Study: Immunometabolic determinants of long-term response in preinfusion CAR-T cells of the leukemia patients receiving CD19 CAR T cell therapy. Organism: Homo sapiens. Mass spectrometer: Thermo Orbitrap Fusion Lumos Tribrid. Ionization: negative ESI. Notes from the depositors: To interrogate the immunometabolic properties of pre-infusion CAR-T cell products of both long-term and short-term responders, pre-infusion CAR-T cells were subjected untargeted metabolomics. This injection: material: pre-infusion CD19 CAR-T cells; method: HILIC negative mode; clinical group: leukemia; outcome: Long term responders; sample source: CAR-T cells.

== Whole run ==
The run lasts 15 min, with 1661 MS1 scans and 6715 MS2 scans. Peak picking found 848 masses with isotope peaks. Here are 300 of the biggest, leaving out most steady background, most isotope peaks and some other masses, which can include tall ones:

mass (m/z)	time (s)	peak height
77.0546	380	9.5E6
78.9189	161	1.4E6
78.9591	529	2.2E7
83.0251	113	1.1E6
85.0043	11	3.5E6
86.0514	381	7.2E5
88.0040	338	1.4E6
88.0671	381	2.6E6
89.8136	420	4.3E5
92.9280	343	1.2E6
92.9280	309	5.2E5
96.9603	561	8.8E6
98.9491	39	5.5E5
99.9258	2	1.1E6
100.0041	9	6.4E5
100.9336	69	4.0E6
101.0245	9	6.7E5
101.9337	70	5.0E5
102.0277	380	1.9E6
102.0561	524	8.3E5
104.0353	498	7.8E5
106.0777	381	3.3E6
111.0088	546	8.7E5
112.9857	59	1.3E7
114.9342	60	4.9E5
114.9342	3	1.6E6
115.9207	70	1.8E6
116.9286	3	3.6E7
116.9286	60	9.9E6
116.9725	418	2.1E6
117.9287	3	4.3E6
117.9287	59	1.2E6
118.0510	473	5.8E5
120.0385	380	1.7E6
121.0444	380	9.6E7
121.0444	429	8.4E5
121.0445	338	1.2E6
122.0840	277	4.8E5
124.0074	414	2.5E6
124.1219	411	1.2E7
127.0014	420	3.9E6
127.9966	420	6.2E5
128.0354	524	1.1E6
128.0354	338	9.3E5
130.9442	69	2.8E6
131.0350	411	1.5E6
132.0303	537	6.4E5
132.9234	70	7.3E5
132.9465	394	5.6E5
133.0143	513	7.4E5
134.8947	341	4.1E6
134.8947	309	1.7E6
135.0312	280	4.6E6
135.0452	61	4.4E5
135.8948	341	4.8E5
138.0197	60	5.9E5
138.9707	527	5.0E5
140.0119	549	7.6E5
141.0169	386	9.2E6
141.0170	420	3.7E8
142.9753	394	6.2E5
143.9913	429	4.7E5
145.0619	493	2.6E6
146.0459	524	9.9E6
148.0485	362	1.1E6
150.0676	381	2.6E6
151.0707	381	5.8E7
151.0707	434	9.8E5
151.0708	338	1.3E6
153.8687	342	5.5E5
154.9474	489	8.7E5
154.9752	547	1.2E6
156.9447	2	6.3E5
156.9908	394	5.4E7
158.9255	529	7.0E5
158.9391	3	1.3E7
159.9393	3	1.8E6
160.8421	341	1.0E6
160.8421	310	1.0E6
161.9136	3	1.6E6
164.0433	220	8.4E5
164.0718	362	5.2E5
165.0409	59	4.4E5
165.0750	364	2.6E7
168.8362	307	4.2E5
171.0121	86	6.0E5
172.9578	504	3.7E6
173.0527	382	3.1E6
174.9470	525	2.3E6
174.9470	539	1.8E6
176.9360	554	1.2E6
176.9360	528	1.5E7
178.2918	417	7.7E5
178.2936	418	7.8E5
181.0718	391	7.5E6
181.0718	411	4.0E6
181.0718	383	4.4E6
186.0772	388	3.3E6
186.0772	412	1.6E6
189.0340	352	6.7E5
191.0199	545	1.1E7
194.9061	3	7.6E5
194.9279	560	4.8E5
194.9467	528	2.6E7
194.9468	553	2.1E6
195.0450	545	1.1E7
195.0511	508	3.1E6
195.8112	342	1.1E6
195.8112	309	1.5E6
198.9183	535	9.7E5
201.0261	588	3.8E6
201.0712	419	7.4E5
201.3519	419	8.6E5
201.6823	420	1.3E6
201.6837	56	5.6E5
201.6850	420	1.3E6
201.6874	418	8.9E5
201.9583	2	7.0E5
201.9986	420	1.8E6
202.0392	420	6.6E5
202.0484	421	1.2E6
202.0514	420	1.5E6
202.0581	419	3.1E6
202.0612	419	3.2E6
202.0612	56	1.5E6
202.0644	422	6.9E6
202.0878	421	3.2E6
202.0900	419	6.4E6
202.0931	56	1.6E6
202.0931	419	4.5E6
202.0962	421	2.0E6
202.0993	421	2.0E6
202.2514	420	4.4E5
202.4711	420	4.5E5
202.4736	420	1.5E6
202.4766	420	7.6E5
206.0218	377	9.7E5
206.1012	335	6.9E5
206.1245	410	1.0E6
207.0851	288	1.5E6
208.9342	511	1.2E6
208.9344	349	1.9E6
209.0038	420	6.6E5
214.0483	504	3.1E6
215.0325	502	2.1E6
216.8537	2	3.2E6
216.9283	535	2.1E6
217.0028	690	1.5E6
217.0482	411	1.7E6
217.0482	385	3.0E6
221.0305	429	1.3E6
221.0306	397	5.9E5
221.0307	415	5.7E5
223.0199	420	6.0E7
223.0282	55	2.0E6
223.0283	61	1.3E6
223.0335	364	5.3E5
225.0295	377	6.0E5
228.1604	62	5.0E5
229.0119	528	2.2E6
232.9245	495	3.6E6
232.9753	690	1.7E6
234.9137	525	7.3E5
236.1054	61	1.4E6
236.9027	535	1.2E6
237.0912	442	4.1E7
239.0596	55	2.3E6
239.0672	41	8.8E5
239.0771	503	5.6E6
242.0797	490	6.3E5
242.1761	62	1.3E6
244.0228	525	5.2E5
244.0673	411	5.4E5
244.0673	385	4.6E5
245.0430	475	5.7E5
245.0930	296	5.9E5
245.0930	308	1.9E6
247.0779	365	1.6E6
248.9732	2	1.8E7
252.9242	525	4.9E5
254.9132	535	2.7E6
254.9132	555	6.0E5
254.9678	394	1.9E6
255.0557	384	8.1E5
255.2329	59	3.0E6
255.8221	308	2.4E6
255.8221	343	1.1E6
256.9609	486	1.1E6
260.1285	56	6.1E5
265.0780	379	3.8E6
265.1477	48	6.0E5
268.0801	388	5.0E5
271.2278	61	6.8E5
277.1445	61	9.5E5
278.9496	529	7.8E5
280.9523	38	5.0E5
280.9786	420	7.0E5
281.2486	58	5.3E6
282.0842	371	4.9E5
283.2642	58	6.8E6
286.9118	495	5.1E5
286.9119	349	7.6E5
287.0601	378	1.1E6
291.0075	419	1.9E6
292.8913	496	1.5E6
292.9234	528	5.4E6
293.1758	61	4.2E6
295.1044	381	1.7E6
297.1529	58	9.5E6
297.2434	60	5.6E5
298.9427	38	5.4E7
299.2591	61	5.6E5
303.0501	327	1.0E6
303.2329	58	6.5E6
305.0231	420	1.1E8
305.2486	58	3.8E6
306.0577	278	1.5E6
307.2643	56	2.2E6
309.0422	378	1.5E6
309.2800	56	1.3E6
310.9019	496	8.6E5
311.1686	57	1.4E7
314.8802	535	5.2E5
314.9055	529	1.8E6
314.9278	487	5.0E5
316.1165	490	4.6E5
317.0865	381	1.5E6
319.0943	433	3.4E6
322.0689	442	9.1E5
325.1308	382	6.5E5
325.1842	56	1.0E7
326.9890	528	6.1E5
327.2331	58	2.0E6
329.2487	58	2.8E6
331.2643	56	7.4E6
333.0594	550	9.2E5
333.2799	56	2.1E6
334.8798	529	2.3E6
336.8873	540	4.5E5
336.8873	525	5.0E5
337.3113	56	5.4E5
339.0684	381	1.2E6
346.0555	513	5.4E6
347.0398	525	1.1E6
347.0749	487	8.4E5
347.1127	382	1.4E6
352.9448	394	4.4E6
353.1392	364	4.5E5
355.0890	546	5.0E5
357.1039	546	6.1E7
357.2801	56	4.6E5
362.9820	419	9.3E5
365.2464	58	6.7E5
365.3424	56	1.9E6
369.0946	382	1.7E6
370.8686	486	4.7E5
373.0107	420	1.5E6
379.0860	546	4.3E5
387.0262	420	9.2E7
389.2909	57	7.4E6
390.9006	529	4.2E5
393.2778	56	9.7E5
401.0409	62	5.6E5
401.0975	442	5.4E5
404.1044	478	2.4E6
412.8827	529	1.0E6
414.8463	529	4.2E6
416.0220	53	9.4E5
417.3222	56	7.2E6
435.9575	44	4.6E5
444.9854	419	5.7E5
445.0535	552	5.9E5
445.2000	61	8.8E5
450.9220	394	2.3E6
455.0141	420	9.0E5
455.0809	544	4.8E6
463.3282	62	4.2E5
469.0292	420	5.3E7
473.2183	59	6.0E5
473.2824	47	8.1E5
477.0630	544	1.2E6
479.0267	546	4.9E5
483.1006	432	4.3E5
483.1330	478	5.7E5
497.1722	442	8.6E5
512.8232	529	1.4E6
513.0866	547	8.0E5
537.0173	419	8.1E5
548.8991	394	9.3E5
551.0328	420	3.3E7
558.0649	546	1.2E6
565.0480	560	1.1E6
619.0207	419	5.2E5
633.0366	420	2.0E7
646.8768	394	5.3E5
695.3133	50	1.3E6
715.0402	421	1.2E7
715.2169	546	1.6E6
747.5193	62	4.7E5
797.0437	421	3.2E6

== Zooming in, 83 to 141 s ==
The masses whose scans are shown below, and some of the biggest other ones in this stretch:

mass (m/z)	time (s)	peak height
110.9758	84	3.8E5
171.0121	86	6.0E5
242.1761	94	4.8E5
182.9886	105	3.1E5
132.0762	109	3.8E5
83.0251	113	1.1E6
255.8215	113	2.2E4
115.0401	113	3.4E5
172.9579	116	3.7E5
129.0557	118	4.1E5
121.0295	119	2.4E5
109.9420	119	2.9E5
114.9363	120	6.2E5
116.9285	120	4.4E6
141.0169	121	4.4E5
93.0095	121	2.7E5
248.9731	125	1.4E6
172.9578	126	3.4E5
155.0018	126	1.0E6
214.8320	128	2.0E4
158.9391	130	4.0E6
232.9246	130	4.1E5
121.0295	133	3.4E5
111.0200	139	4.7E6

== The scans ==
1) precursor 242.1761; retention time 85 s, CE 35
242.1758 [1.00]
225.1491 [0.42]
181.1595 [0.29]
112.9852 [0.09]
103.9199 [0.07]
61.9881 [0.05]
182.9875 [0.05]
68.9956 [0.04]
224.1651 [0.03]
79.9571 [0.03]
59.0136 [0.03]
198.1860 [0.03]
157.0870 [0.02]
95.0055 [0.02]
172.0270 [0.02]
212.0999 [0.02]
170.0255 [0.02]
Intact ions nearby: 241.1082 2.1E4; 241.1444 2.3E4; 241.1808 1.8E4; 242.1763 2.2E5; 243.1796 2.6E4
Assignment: The ion is C13H24NO3-. Estimated probability 1.00. Likely class: Fatty Acyls.
Annotated peaks: 242.1758 C13H24NO3- precursor; 225.1491 C13H21O3- (loss of NH3); 224.1651 C13H22NO2- (loss of H2O); 198.1860 C12H24NO- (loss of CO2); 181.1595 C12H21O- (loss of CH3NO2); 157.0870 C8H13O3- (loss of C5H11N); 59.0136 C2H3O2- (loss of C11H21NO)

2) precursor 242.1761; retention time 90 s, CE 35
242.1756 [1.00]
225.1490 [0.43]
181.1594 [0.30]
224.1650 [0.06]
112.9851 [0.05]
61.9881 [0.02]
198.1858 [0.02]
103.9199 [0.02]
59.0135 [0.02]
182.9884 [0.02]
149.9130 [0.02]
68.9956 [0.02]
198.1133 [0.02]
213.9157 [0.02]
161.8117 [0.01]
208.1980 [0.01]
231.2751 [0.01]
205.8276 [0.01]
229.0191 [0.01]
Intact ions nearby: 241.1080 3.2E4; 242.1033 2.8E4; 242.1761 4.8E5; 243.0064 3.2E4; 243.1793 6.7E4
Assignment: C13H24NO3-; most likely C13H25NO3 as [M-H]-. No structure assigned. Estimated probability 0.98.
Ranked candidates for C13H25NO3 [M-H]-: 13-amino-13-oxotridecanoic acid, NC(=O)CCCCCCCCCCCC(=O)O (in silico): 0.17; other: 0.83
Annotated peaks: 242.1756 C13H24NO3- precursor; 225.1490 C13H21O3- (loss of NH3); 224.1650 C13H22NO2- (loss of H2O); 198.1858 C12H24NO- (loss of CO2); 181.1594 C12H21O- (loss of CH3NO2); 59.0135 C2H3O2- (loss of C11H21NO)

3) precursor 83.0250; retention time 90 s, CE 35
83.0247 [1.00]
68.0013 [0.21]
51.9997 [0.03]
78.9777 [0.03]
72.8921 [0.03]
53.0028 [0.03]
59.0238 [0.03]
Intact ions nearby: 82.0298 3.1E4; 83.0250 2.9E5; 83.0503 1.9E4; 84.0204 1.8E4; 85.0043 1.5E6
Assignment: C3H3N2O-; most likely C3H4N2O as [M-H]-. No structure assigned. Estimated probability 0.97.
Ranked candidates for C3H4N2O [M-H]-: 1,3-Dihydroimidazol-2-one, O=c1[nH]cc[nH]1: 0.17; other: 0.83
Annotated peaks: 83.0247 C3H3N2O- precursor; 68.0013 C2N2O-•

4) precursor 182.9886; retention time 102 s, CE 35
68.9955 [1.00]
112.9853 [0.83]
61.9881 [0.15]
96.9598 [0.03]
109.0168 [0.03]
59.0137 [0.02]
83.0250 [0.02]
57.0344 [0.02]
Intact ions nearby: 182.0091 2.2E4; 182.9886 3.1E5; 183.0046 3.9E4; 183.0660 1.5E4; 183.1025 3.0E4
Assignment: The ion is C3HF6O2-. Estimated probability 0.99.
Annotated peaks: 112.9853 C2F3O2- (loss of CHF3); 68.9955 CF3- (loss of C2HF3O2)

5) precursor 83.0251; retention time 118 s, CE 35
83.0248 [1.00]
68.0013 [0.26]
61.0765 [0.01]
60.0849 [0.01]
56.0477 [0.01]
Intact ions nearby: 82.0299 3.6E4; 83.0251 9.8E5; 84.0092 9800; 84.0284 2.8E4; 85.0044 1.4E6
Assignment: C3H3N2O-; most likely C3H4N2O as [M-H]-. No structure assigned. Estimated probability 0.95.
Ranked candidates for C3H4N2O [M-H]-: 1,3-Dihydroimidazol-2-one, O=c1[nH]cc[nH]1: 0.11; methyl cyanomethanimidate, COC(=N)C#N: 0.03; other: 0.86
Annotated peaks: 83.0248 C3H3N2O- precursor; 68.0013 C2N2O-•

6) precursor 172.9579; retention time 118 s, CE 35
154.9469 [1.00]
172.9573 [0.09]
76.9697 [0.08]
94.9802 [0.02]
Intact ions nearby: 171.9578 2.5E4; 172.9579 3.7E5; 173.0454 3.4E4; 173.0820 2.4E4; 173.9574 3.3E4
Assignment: Likely inorganic or metal-containing ion. Estimated probability 0.80.

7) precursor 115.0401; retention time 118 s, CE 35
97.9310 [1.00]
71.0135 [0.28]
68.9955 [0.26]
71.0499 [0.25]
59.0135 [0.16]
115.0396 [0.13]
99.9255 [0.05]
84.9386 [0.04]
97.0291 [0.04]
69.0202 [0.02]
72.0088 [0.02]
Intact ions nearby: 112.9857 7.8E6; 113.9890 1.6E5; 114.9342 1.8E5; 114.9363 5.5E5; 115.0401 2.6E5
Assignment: The ion is C5H7O3-. The spectrum may be mixed.

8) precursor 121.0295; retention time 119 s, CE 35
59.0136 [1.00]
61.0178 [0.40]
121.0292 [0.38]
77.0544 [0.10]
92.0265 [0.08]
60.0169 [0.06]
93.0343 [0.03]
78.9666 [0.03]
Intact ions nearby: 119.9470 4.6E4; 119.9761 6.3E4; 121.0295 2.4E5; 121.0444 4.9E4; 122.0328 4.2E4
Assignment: C7H5O2-; most likely C7H6O2 as [M-H]-. No structure assigned.

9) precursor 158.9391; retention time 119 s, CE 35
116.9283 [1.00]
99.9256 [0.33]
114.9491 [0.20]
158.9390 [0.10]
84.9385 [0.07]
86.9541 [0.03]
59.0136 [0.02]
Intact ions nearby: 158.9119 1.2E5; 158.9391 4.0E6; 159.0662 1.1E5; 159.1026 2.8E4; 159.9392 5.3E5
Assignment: Likely inorganic or metal-containing ion. Estimated probability 0.80.

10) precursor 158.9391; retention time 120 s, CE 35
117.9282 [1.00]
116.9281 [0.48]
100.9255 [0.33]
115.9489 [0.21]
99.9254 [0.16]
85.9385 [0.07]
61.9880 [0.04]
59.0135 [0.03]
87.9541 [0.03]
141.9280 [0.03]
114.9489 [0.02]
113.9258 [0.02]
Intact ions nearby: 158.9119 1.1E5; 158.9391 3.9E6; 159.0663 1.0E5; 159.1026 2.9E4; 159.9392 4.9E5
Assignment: Likely inorganic or metal-containing ion. Estimated probability 0.80.

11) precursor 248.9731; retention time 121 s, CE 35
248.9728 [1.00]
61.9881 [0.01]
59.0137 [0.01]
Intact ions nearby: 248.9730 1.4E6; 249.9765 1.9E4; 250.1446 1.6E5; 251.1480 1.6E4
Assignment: Likely inorganic or metal-containing ion. A better scan would help confirm this. Estimated probability 0.78.

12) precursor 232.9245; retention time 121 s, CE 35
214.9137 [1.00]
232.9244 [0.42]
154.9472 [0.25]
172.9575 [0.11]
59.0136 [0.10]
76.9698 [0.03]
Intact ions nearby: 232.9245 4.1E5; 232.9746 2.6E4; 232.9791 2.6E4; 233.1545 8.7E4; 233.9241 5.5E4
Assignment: Likely inorganic or metal-containing ion. Estimated probability 0.80.

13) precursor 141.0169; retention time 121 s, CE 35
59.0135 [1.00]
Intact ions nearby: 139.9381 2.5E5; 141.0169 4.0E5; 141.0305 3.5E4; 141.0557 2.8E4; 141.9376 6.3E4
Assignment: C4H6NaO4-; most likely C4H8O4 as [M+Na-2H]-. No structure assigned. This ion alone may not settle the call. Estimated probability 0.83.
Annotated peaks: 59.0135 C2H3O2- (loss of C2H3NaO2)

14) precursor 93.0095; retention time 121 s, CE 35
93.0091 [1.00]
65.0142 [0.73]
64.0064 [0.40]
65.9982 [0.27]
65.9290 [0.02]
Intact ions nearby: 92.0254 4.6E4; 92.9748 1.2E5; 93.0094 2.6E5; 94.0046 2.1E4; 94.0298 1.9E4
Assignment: [M-H]- of C4H2N2O; best candidate, uncertain: 2-(hydroxymethylidene)propanedinitrile, N#CC(C#N)=CO. Estimated probability 0.52.
Ranked candidates for C4H2N2O [M-H]-: 2-(hydroxymethylidene)propanedinitrile, N#CC(C#N)=CO: 0.52; other: 0.48
Annotated peaks: 93.0091 C4HN2O- precursor; 65.9982 C3NO- (loss of HCN); 65.0142 C3HN2- (loss of CO); 64.0064 C3N2-•

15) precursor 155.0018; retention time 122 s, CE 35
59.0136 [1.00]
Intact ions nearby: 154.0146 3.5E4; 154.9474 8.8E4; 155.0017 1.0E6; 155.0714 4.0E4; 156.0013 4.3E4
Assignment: Tentative composition C3H7O5S-. This spectrum alone may not be enough to confirm it. Estimated probability 0.84.
Ranked candidates for C3H8O5S [M-H]-: LLQ, O=S(=O)(O)CC(O)CO: 0.45; 2,2-dihydroxypropane-1-sulfonic acid, CC(O)(O)CS(=O)(=O)O: 0.03; other: 0.52
Annotated peaks: 59.0136 C2H3O2- (loss of CH4O3S)

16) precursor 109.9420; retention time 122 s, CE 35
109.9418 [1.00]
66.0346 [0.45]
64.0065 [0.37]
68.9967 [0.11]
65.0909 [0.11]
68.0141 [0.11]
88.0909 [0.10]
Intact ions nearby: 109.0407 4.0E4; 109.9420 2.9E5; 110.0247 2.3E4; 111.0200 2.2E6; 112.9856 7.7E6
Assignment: Unknown.

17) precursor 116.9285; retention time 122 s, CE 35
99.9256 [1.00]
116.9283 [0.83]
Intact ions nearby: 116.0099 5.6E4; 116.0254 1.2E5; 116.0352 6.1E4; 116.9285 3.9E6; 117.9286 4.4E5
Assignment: Likely inorganic or metal-containing ion. A better scan would help confirm this. Estimated probability 0.78.

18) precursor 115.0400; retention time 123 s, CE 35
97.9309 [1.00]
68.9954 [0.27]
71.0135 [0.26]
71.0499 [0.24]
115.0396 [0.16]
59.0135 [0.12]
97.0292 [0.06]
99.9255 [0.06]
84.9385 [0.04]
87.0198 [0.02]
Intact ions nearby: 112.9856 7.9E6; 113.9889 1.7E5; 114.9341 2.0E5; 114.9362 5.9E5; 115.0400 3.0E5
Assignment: The ion is C5H7O3-. The spectrum may be mixed.

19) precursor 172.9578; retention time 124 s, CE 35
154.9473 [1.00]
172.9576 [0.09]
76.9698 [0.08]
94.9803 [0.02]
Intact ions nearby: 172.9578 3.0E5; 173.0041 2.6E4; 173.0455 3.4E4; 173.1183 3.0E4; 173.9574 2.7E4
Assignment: Likely inorganic or metal-containing ion. Estimated probability 0.80.

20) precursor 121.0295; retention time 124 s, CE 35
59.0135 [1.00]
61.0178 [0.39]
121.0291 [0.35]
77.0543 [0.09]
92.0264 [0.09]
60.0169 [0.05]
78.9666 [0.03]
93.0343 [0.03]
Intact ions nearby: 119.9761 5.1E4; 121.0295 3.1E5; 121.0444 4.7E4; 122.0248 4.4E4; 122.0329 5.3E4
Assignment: C7H5O2-; most likely C7H6O2 as [M-H]-. No structure assigned.

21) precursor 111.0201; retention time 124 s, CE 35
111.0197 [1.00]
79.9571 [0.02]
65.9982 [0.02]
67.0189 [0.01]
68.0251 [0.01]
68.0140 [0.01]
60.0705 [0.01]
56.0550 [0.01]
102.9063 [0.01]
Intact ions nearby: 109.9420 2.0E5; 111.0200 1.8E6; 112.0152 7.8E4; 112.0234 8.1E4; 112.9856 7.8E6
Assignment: The ion is C4H3N2O2-.

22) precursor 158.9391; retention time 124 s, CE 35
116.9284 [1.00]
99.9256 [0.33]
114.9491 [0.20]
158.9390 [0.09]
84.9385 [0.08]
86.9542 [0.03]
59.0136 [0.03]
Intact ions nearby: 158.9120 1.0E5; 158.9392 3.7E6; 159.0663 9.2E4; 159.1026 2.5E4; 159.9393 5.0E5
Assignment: Likely inorganic or metal-containing ion. Estimated probability 0.80.

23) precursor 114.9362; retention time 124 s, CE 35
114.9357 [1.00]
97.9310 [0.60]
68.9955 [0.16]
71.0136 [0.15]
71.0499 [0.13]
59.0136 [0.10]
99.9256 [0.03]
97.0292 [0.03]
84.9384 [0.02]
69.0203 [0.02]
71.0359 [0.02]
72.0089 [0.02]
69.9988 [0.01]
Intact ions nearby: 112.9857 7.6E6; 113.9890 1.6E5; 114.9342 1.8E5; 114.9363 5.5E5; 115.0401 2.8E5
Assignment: No annotation. The spectrum may be mixed.

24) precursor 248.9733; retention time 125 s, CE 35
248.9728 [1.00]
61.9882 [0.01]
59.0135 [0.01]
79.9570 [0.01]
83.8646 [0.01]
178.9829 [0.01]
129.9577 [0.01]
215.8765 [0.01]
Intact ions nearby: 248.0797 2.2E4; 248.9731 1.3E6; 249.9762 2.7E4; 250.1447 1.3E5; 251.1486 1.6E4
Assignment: Likely inorganic or metal-containing ion. Estimated probability 0.65.

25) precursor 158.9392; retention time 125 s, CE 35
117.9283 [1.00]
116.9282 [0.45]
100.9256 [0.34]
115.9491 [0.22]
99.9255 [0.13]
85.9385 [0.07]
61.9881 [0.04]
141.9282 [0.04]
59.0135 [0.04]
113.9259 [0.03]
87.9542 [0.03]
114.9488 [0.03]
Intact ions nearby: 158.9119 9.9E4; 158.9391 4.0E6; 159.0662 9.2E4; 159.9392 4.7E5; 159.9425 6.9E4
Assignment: Likely inorganic or metal-containing ion. Estimated probability 0.80.

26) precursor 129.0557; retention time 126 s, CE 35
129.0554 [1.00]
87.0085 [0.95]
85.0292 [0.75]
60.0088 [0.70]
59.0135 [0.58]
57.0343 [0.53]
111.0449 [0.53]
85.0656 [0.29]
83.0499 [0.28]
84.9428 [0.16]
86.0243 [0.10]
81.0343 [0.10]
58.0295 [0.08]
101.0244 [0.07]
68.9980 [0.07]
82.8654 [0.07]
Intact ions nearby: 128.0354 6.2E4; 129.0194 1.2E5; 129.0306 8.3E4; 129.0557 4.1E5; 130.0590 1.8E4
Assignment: The ion is C6H9O3-. Estimated probability 1.00.
Annotated peaks: 129.0554 C6H9O3- precursor; 111.0449 C6H7O2- (loss of H2O); 101.0244 C4H5O3- (loss of C2H4); 87.0085 C3H3O3- (loss of C3H6); 85.0656 C5H9O- (loss of CO2); 85.0292 C4H5O2- (loss of C2H4O); 83.0499 C5H7O- (loss of CH2O2); 81.0343 C5H5O- (loss of CH4O2); 68.9980 C3HO2- (loss of C3H8O); 59.0135 C2H3O2- (loss of C4H6O); 57.0343 C3H5O- (loss of C3H4O2)

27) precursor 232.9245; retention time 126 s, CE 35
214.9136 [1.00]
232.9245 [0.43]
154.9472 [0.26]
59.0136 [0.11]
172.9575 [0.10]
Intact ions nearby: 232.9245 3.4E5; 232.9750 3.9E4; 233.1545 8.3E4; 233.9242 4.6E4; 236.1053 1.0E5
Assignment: Likely inorganic or metal-containing ion. Estimated probability 0.80.

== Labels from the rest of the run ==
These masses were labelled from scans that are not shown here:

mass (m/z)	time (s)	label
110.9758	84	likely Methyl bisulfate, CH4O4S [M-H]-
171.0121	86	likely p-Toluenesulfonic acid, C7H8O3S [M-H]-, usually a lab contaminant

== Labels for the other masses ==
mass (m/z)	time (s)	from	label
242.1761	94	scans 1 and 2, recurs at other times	probably C13H25NO3 [M-H]- (perhaps background, or a peak's tail)
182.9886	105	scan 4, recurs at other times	C3HF6O2- (perhaps background, or a peak's tail)
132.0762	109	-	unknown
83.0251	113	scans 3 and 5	probably C3H4N2O [M-H]-
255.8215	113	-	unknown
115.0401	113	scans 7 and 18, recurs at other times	probably C5H7O3- (the spectrum may be mixed) (perhaps background, or a peak's tail)
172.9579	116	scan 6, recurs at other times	probably an inorganic or metal-containing ion (perhaps background, or a peak's tail)
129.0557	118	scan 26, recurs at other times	C6H9O3- (perhaps background, or a peak's tail)
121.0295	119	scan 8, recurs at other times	probably C7H6O2 [M-H]- (perhaps background, or a peak's tail)
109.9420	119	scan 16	unknown
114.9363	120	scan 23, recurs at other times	unknown (perhaps background, or a peak's tail)
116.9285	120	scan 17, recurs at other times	probably an inorganic or metal-containing ion (perhaps background, or a peak's tail)
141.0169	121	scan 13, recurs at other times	probably C4H8O4 [M+Na-2H]- (perhaps background, or a peak's tail)
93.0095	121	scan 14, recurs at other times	tentatively 2-(hydroxymethylidene)propanedinitrile, C4H2N2O [M-H]- (perhaps background, or a peak's tail)
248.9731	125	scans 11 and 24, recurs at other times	probably an inorganic or metal-containing ion (perhaps background, or a peak's tail)
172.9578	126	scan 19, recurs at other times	probably an inorganic or metal-containing ion (perhaps background, or a peak's tail)
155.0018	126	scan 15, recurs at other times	tentatively C3H7O5S- (perhaps background, or a peak's tail)
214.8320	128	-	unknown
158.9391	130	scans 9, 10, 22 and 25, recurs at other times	probably an inorganic or metal-containing ion (perhaps background, or a peak's tail)
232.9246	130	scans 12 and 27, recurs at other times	probably an inorganic or metal-containing ion (perhaps background, or a peak's tail)
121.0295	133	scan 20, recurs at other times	probably C7H6O2 [M-H]- (perhaps background, or a peak's tail)
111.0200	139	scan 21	probably C4H3N2O2-